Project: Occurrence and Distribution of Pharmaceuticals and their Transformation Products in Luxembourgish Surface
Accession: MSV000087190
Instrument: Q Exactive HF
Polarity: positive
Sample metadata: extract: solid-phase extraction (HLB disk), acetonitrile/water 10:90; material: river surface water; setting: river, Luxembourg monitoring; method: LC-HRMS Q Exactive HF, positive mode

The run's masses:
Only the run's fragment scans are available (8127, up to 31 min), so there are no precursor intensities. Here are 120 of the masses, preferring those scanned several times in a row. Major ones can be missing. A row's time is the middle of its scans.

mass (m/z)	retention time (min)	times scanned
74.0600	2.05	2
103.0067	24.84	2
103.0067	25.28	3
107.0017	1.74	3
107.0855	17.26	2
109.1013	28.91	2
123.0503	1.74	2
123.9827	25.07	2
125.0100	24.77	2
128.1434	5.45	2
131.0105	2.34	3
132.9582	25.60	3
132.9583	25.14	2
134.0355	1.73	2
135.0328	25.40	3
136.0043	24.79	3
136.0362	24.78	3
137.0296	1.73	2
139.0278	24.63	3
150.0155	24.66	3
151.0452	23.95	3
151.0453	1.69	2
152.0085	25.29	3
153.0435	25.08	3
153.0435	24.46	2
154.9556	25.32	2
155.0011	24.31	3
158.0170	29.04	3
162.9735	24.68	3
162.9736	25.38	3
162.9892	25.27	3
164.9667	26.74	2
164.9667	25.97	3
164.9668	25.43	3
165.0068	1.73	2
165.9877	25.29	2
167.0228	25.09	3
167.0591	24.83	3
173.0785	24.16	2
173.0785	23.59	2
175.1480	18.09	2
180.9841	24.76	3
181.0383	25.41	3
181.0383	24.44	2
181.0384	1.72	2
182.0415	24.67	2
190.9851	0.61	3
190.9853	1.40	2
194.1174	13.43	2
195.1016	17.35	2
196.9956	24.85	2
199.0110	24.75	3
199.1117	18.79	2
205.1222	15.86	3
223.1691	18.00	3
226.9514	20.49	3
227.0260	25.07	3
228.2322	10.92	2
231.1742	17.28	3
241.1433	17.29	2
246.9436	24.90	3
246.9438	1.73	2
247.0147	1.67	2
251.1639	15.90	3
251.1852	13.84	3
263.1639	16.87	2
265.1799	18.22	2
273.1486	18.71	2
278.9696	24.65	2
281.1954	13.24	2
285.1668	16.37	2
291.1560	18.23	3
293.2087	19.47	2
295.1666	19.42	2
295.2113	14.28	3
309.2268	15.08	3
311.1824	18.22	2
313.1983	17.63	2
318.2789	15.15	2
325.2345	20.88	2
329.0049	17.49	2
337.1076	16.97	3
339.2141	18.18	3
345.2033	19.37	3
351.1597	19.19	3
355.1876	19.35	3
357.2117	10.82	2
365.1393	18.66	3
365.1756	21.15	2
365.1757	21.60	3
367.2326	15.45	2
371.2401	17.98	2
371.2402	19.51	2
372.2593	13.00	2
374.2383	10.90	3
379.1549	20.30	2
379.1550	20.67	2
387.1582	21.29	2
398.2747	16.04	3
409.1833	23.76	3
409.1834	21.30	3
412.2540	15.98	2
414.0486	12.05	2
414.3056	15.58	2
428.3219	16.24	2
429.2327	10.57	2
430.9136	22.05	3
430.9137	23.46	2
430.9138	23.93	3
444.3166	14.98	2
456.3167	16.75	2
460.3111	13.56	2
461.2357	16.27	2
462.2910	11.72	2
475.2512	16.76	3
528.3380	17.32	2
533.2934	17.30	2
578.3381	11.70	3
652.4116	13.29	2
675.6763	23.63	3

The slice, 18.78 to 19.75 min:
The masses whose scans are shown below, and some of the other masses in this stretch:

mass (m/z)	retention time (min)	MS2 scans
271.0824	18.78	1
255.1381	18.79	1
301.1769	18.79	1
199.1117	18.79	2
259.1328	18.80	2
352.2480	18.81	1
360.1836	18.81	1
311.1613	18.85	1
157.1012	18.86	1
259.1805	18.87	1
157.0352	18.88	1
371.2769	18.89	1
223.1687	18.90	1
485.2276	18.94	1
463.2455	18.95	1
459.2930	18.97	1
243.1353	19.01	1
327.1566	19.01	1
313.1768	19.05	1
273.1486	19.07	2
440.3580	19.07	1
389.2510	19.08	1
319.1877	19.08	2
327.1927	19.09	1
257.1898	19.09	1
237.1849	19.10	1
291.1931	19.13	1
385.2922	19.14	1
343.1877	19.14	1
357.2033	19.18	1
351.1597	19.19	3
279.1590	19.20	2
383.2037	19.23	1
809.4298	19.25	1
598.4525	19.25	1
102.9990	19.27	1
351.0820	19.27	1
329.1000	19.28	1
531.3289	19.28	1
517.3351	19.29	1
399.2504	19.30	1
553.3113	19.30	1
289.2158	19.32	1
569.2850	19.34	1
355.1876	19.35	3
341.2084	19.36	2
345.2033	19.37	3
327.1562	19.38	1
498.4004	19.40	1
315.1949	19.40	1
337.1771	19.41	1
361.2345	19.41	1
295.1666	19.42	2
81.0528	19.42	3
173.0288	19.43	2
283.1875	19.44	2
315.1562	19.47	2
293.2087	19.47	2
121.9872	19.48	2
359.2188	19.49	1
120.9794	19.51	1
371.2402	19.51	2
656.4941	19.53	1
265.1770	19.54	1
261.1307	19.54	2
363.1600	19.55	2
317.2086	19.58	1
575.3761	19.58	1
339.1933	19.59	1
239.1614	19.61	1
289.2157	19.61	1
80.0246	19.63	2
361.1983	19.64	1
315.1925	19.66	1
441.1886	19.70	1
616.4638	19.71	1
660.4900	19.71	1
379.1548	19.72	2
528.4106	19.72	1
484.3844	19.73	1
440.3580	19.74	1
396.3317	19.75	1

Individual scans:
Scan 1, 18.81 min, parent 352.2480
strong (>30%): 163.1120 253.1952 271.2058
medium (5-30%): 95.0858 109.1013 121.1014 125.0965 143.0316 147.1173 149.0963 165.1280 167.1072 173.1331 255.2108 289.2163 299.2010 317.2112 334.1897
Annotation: Ion C20H34NO4+, likely [M+NH4]+ of C20H30O4; structure open.
Peaks:
  95.0858: C7H11+
  109.1013: C8H13+
  121.1014: C9H13+
  125.0965: C8H13O+
  147.1173: C11H15+
  149.0963: C10H13O+
  163.1120: C11H15O+
  165.1280: C11H17O+
  167.1072: C10H15O2+
  173.1331: C13H17+
  253.1952: C19H25+
  255.2108: C19H27+
  271.2058: C19H27O+
  289.2163: C19H29O2+ (CH5NO2 lost)
  299.2010: C20H27O2+ (2 H2O + NH3 lost)
  317.2112: C20H29O3+ (H2O + NH3 lost)

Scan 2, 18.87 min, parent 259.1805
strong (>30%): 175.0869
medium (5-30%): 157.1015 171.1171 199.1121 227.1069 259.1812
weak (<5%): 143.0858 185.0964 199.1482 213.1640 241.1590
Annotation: Best ion formula, uncertain: C16H23N2O+.
Peaks:
  157.1015: C12H13+
  171.1171: C13H15+ (C3H8N2O lost)
  175.0869: C10H11N2O+ (C6H12 lost)
  199.1121: C14H15O+ (C2H8N2 lost)
  259.1812: C16H23N2O+ precursor
Chance of each structure for C16H22N2O [M+H]+:
  0.13 CCC(C)C(C)Nc1cc(OC)cc2cccnc12 (in silico)
  0.87 other

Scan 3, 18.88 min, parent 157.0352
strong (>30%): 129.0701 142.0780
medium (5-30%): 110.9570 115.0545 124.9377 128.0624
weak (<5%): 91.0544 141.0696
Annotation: Best ion formula, uncertain: C4H13O2S2+. Another ion of the same compound would help confirm this.

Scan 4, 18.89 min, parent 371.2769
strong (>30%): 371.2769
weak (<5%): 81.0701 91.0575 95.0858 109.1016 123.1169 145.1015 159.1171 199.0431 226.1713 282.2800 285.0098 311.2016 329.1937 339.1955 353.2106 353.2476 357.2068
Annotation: Low-mass fragments fit 159.1171 C12H15+, 145.1015 C11H13+, 123.1169 C9H15+, 109.1016 C8H13+, 95.0858 C7H11+, 81.0701 C6H9+.

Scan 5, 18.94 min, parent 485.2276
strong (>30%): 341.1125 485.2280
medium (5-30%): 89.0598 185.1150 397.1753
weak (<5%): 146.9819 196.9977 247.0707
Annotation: Ion C22H39NaO8P+, likely [M+Na]+ of C22H39O8P; structure open. Likely class: Organic phosphoric acids and derivatives.
Peaks:
  89.0598: C4H9O2+
  185.1150: C8H18NaO3+
  341.1125: C14H23NaO6P+
  397.1753: C18H31NaO6P+ (C4H8O2 lost)
  485.2280: C22H39NaO8P+ precursor
Chance of each structure for C22H39O8P [M+Na]+:
  0.21 CCCCOCCOCCOP(=O)(OCCOCCOCCCC)Oc1ccccc1 (in silico)
  0.79 other

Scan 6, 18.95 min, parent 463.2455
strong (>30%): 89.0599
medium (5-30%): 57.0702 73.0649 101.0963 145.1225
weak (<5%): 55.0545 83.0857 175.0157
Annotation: Comes out with scan 5, and together they fit one molecule, C22H39O8P, as [M+Na]+ there and [M+H]+ here. That would make the ion C22H40O8P+.
Peaks:
  55.0545: C4H7+
  57.0702: C4H9+
  73.0649: C4H9O+
  89.0599: C4H9O2+
  101.0963: C6H13O+
  145.1225: C8H17O2+

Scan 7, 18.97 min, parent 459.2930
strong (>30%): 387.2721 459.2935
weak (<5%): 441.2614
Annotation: Ion C22H44NaO8+, likely [M+Na]+ of C22H44O8; structure open.
Peaks:
  387.2721: C19H40NaO6+ (C3H4O2 lost)
  459.2935: C22H44NaO8+ precursor
Chance of each structure for C22H44O8 [M+Na]+:
  0.15 CCCCCCCCCOCCOCCOCCOCCOCCOCCC(=O)O (in silico)
  0.85 other

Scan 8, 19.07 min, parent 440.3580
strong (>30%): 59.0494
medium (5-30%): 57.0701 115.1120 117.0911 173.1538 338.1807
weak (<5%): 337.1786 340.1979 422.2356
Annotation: Ion C22H50NO7+, likely [M+NH4]+ of C22H46O7; structure open. Likely class: Organooxygen compounds.
Peaks:
  57.0701: C4H9+
  59.0494: C3H7O+
  115.1120: C7H15O+
  117.0911: C6H13O2+
  173.1538: C10H21O2+
Chance of each structure for C22H46O7 [M+NH4]+:
  0.44 CCCCOCC(C)OCC(C)OCC(C)OCC(C)OCC(C)OCC(C)O
  0.14 CCCCOC(C)COC(C)COC(C)COC(C)COC(C)COC(C)CO
  0.05 CC(C)COC(C)COC(C)COC(C)COC(C)COC(C)COC(C)CO
  0.37 other

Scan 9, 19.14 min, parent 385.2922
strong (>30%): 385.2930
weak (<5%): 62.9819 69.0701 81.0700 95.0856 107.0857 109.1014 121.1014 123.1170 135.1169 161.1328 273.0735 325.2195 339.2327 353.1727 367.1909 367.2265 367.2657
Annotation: Low-mass fragments fit 161.1328 C12H17+, 135.1169 C10H15+, 123.1170 C9H15+, 121.1014 C9H13+, 109.1014 C8H13+, 107.0857 C8H11+, 95.0856 C7H11+, 81.0700 C6H9+, 69.0701 C5H9+.

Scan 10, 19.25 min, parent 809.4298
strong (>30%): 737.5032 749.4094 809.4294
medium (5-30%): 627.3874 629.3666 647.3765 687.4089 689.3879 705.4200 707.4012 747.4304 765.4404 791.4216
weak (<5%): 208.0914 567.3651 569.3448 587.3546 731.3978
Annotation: Best ion formula, uncertain: C40H66NaO15+.
Peaks:
  627.3874: C35H56NaO8+
  629.3666: C34H54NaO9+
  647.3765: C34H56NaO10+
  689.3879: C36H58NaO11+
  747.4304: C39H64NaO12+ (CH2O3 lost)
  749.4094: C38H62NaO13+ (C2H4O2 lost)
  765.4404: C39H66NaO13+ (CO2 lost)
  791.4216: C40H64NaO14+ (H2O lost)
  809.4294: C40H66NaO15+ precursor

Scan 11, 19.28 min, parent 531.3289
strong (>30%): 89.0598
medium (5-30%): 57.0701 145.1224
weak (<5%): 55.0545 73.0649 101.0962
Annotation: [M+H]+ of C24H51O10P; best candidate, uncertain: tris[2-(2-butoxyethoxy)ethyl] phosphate, CCCCOCCOCCOP(=O)(OCCOCCOCCCC)OCCOCCOCCCC. Likely class: Organic phosphoric acids and derivatives.
Peaks:
  57.0701: C4H9+
  89.0598: C4H9O2+
  145.1224: C8H17O2+
Chance of each structure for C24H51O10P [M+H]+:
  0.65 tris[2-(2-butoxyethoxy)ethyl] phosphate, CCCCOCCOCCOP(=O)(OCCOCCOCCCC)OCCOCCOCCCC
  0.03 CC(C)COCCOCCOP(=O)(OCCOCCOCC(C)C)OCCOCCOCC(C)C (in silico)
  0.32 other

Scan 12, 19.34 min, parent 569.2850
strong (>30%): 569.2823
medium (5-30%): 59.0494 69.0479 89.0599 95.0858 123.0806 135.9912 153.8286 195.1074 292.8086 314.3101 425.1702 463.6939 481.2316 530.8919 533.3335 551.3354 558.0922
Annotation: Elutes with scan 11, and the two masses fit one molecule, C24H51O10P, as [M+H]+ there and [M+K]+ here. Going by this scan only: Low-mass fragments fit 123.0806 C8H11O+, 95.0858 C7H11+, 89.0599 C4H9O2+, 59.0494 C3H7O+.

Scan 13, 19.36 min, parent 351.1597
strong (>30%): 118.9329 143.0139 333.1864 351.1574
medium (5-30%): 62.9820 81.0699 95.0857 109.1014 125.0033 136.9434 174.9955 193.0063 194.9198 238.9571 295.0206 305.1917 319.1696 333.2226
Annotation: Low-mass fragments fit 109.1014 C8H13+, 95.0857 C7H11+, 81.0699 C6H9+.

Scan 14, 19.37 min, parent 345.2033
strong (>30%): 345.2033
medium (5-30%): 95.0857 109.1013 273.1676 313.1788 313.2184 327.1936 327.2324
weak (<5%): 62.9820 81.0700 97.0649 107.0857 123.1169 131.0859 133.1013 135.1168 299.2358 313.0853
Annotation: Ion C19H30NaO4+, likely [M+Na]+ of C19H30O4; structure open. A better scan would help confirm this.
Peaks:
  81.0700: C6H9+
  95.0857: C7H11+
  97.0649: C6H9O+
  107.0857: C8H11+
  109.1013: C8H13+
  123.1169: C9H15+
  131.0859: C10H11+
  133.1013: C10H13+
  135.1168: C10H15+
  313.1788: C18H26NaO3+ (CH4O lost)
  327.1936: C19H28NaO3+ (H2O lost)
  345.2033: C19H30NaO4+ precursor

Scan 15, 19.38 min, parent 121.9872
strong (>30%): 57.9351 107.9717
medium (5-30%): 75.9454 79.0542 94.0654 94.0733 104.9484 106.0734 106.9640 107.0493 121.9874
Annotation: Reads as inorganic or metal-containing ion. A better scan would help confirm this.

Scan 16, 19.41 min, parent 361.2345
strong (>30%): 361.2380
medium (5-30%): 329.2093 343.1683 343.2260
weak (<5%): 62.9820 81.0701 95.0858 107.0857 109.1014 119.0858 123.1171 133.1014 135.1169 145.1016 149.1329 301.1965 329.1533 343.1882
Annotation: Neutral losses: CH4O to 329.2093. Low-mass fragments fit 149.1329 C11H17+, 145.1016 C11H13+, 135.1169 C10H15+, 133.1014 C10H13+, 123.1171 C9H15+, 119.0858 C9H11+, 109.1014 C8H13+, 107.0857 C8H11+, 95.0858 C7H11+, 81.0701 C6H9+.

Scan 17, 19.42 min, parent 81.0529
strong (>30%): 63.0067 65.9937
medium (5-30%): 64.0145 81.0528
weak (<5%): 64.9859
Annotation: Best ion formula, uncertain: C5H6N+. The selected precursor is its M+1 isotope peak.

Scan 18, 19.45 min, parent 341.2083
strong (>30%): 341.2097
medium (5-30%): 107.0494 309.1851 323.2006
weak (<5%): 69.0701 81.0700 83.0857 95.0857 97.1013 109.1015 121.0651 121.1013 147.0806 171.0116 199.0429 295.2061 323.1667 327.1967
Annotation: Ion C20H30NaO3+, likely [M+Na]+ of C20H30O3; structure open.
Peaks:
  69.0701: C5H9+
  81.0700: C6H9+
  83.0857: C6H11+
  95.0857: C7H11+
  97.1013: C7H13+
  107.0494: C7H7O+
  109.1015: C8H13+
  121.0651: C8H9O+
  121.1013: C9H13+
  147.0806: C10H11O+
  341.2097: C20H30NaO3+ precursor

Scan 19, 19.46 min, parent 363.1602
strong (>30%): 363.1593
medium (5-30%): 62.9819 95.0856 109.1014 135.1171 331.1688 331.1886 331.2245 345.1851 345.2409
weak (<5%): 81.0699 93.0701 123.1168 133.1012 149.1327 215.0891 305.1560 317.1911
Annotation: Low-mass fragments fit 149.1327 C11H17+, 135.1171 C10H15+, 133.1012 C10H13+, 123.1168 C9H15+, 109.1014 C8H13+, 95.0856 C7H11+, 93.0701 C7H9+, 81.0699 C6H9+.

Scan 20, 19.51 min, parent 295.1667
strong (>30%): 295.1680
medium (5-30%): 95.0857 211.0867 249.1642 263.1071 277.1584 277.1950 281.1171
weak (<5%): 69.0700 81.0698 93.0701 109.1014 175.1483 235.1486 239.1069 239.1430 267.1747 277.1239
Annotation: The ion is C18H24NaO2+. Another ion of the same compound would help confirm this.

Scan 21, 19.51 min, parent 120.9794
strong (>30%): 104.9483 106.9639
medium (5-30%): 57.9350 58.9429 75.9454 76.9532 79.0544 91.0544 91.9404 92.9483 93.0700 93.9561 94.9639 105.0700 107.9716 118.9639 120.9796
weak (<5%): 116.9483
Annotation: Reads as inorganic or metal-containing ion.

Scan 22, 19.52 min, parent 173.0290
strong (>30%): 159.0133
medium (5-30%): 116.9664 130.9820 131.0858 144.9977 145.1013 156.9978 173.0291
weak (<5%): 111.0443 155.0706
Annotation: Not annotated.

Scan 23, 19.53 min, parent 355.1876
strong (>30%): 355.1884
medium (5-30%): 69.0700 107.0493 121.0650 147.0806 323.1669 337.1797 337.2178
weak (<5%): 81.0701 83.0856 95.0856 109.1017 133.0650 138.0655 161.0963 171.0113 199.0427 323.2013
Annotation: Best ion formula, uncertain: C20H28NaO4+. A better scan would help confirm this.
Peaks:
  69.0700: C5H9+
  81.0701: C6H9+
  83.0856: C6H11+
  95.0856: C7H11+
  107.0493: C7H7O+
  109.1017: C8H13+
  121.0650: C8H9O+
  133.0650: C9H9O+
  147.0806: C10H11O+
  161.0963: C11H13O+
  355.1884: C20H28NaO4+ precursor

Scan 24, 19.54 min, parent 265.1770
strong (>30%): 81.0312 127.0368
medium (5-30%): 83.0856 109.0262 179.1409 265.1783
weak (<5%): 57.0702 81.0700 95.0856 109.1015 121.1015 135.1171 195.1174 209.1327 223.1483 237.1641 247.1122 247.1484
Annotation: Low-mass fragments fit 83.0856 C6H11+. Candidate ion formulas, none certain: C14H26NaO3+ 0.09.

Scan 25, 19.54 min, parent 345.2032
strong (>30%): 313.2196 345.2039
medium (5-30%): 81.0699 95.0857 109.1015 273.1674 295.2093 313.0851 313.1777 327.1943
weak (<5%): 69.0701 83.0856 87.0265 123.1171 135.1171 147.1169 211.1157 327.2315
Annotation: The ion is C19H30NaO4+. A better scan would help confirm this.

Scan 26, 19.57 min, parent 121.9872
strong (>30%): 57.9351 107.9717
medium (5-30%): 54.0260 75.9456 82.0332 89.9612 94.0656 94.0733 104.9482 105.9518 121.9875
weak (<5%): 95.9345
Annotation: Reads as inorganic or metal-containing ion.

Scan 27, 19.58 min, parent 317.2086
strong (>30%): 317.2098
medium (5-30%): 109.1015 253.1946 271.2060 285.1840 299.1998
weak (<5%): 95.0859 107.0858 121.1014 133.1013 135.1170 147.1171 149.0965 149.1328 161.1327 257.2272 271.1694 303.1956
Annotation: Ion C18H30NaO3+, likely [M+Na]+ of C18H30O3; structure open.
Peaks:
  95.0859: C7H11+
  107.0858: C8H11+
  109.1015: C8H13+
  121.1014: C9H13+
  133.1013: C10H13+
  135.1170: C10H15+
  147.1171: C11H15+
  149.0965: C10H13O+
  149.1328: C11H17+
  161.1327: C12H17+
  285.1840: C17H26NaO2+ (CH4O lost)
  317.2098: C18H30NaO3+ precursor

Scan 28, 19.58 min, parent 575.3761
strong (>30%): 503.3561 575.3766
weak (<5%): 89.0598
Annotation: Best ion formula, uncertain: C28H56NaO10+. Another ion of the same compound would help confirm this.
Peaks:
  503.3561: C25H52NaO8+ (C3H4O2 lost)
  575.3766: C28H56NaO10+ precursor

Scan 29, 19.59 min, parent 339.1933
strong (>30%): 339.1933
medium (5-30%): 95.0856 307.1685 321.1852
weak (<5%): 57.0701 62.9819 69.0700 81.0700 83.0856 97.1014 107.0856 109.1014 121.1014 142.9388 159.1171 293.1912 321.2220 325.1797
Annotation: Best ion formula, uncertain: C20H28NaO3+.
Peaks:
  57.0701: C4H9+
  69.0700: C5H9+
  81.0700: C6H9+
  83.0856: C6H11+
  95.0856: C7H11+
  97.1014: C7H13+
  107.0856: C8H11+
  109.1014: C8H13+
  121.1014: C9H13+
  159.1171: C12H15+
  339.1933: C20H28NaO3+ precursor

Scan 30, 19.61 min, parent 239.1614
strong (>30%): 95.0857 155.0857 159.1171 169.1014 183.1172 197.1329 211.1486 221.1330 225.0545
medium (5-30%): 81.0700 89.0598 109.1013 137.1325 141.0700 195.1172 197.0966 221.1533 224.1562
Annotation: Low-mass fragments fit 89.0598 C4H9O2+.

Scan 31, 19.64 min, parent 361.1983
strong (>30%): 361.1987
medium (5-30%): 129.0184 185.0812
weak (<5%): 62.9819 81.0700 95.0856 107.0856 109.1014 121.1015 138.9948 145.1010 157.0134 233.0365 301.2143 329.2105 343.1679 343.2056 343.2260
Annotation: Ion C19H30NaO5+, likely [M+Na]+ of C19H30O5; structure open.
Peaks:
  81.0700: C6H9+
  95.0856: C7H11+
  107.0856: C8H11+
  109.1014: C8H13+
  121.1015: C9H13+
  129.0184: C5H5O4+
  145.1010: C11H13+
  157.0134: C6H5O5+
  185.0812: C9H13O4+
  361.1987: C19H30NaO5+ precursor
Chance of each structure for C19H30O5 [M+Na]+:
  0.28 idebenone, COC1=C(OC)C(=O)C(CCCCCCCCCCO)=C(C)C1=O
  0.06 CC(=O)C1(C)CCC2CC(C)(C(=O)CO)CCC2(C)C1CC(=O)O
  0.03 CC1(C(=O)O)CCC2C(CCC3CC(O)CCC32C)C1CC(=O)O
  0.63 other

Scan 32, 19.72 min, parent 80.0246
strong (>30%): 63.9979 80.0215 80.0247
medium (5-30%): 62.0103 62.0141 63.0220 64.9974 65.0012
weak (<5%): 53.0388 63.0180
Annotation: The ion is C2H7OS+. The selected precursor is its M+1 isotope peak.

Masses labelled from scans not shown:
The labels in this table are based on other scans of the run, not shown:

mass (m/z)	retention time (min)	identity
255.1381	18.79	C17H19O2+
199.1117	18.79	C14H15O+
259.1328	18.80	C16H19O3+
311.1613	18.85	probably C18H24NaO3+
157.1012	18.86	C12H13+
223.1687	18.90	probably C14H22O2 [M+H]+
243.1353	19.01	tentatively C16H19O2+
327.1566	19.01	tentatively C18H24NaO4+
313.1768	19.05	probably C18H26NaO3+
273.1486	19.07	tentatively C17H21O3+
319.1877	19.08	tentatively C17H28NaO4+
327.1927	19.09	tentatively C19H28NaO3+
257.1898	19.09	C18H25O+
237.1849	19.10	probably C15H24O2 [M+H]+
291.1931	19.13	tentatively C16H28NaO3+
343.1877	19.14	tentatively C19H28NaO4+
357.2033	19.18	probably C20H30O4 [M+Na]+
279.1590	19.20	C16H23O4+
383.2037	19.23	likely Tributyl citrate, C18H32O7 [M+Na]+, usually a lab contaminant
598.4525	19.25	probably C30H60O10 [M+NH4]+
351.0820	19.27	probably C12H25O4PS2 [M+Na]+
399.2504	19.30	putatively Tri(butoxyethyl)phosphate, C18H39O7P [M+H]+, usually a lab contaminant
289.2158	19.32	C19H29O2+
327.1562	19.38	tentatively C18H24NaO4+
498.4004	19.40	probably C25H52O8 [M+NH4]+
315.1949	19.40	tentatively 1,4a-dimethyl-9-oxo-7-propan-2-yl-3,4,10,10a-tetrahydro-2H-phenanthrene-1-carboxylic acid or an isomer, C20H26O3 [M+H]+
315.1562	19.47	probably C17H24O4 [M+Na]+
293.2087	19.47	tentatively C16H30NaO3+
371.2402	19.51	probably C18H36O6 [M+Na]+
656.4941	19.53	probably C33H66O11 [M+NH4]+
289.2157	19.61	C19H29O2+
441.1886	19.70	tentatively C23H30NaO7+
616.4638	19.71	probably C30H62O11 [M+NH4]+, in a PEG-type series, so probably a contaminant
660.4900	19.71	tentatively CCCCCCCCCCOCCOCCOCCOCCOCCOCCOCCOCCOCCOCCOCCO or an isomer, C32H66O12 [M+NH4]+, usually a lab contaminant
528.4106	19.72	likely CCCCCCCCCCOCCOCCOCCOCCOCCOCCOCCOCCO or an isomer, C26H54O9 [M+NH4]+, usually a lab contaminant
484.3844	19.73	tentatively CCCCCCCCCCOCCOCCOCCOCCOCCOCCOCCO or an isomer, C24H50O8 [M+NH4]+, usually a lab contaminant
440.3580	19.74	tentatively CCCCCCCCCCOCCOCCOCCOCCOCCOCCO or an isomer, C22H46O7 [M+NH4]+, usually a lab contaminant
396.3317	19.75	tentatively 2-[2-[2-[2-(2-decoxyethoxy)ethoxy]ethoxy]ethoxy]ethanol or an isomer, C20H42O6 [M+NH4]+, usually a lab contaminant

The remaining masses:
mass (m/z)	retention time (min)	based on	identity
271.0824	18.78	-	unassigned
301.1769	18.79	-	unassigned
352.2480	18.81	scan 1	probably C20H30O4 [M+NH4]+
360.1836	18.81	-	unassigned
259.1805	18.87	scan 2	tentatively C16H23N2O+
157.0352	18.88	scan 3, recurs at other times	tentatively C4H13O2S2+ (perhaps background, or a peak's tail)
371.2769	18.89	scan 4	unassigned
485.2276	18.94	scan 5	probably C22H39O8P [M+Na]+
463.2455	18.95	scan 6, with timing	probably [M+H]+ of the molecule that gives 485.2276 (C22H39O8P)
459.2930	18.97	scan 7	probably C22H44O8 [M+Na]+
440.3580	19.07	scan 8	probably C22H46O7 [M+NH4]+, in a PEG-type series, so probably a contaminant
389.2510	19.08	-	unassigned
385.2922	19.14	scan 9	unassigned
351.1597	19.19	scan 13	unassigned
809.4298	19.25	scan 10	tentatively C40H66NaO15+
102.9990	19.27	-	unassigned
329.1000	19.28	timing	probably [M+H]+ of the molecule that gives 351.0820 (C12H25O4PS2)
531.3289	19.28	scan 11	tentatively tris[2-(2-butoxyethoxy)ethyl] phosphate, C24H51O10P [M+H]+, usually a lab contaminant
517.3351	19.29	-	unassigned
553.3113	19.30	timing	probably [M+Na]+ of the molecule that gives 531.3289 (tentatively tris[2-(2-butoxyethoxy)ethyl] phosphate), usually a lab contaminant
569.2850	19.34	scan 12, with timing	probably [M+K]+ of the molecule that gives 531.3289 (tentatively tris[2-(2-butoxyethoxy)ethyl] phosphate), usually a lab contaminant
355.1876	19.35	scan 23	tentatively C20H28NaO4+
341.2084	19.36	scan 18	probably C20H30O3 [M+Na]+
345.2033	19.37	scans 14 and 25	probably C19H30O4 [M+Na]+
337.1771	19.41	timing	probably [M+Na]+ of the molecule that gives 315.1949 (C20H26O3)
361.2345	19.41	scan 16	unassigned
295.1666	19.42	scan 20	probably C18H24NaO2+
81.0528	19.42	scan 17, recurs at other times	perhaps an isotope peak of C5H6N+ (perhaps background, or a peak's tail)
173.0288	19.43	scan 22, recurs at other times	unassigned (perhaps background, or a peak's tail)
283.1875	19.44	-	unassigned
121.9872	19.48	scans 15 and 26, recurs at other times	probably an inorganic or metal-containing ion (perhaps background, or a peak's tail)
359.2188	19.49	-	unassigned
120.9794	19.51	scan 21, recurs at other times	probably an inorganic or metal-containing ion (perhaps background, or a peak's tail)
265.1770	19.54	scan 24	unassigned
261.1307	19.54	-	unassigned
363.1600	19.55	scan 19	unassigned
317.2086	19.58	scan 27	probably C18H30O3 [M+Na]+
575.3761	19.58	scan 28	tentatively C28H56NaO10+
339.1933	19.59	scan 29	tentatively C20H28NaO3+
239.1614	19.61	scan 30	unassigned
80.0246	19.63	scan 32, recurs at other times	perhaps an isotope peak of C2H7OS+ (perhaps background, or a peak's tail)
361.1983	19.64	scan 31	probably C19H30O5 [M+Na]+
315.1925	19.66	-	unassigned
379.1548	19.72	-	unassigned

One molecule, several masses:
- At 18.94 min, 2 masses probably come from one molecule, C22H39O8P: 485.2276 [M+Na]+ and 463.2455 [M+H]+.
- At 19.27 min, 2 masses probably come from one molecule, C12H25O4PS2: 351.0820 [M+Na]+ and 329.1000 [M+H]+.
- At 19.28 min, 3 masses probably come from one molecule, tentatively tris[2-(2-butoxyethoxy)ethyl] phosphate (C24H51O10P), usually a lab contaminant: 531.3289 [M+H]+, 553.3113 [M+Na]+ and 569.2850 [M+K]+.
- At 19.40 min, 2 masses probably come from one molecule, tentatively 1,4a-dimethyl-9-oxo-7-propan-2-yl-3,4,10,10a-tetrahydro-2H-phenanthrene-1-carboxylic acid or an isomer (C20H26O3): 315.1949 [M+H]+ and 337.1771 [M+Na]+.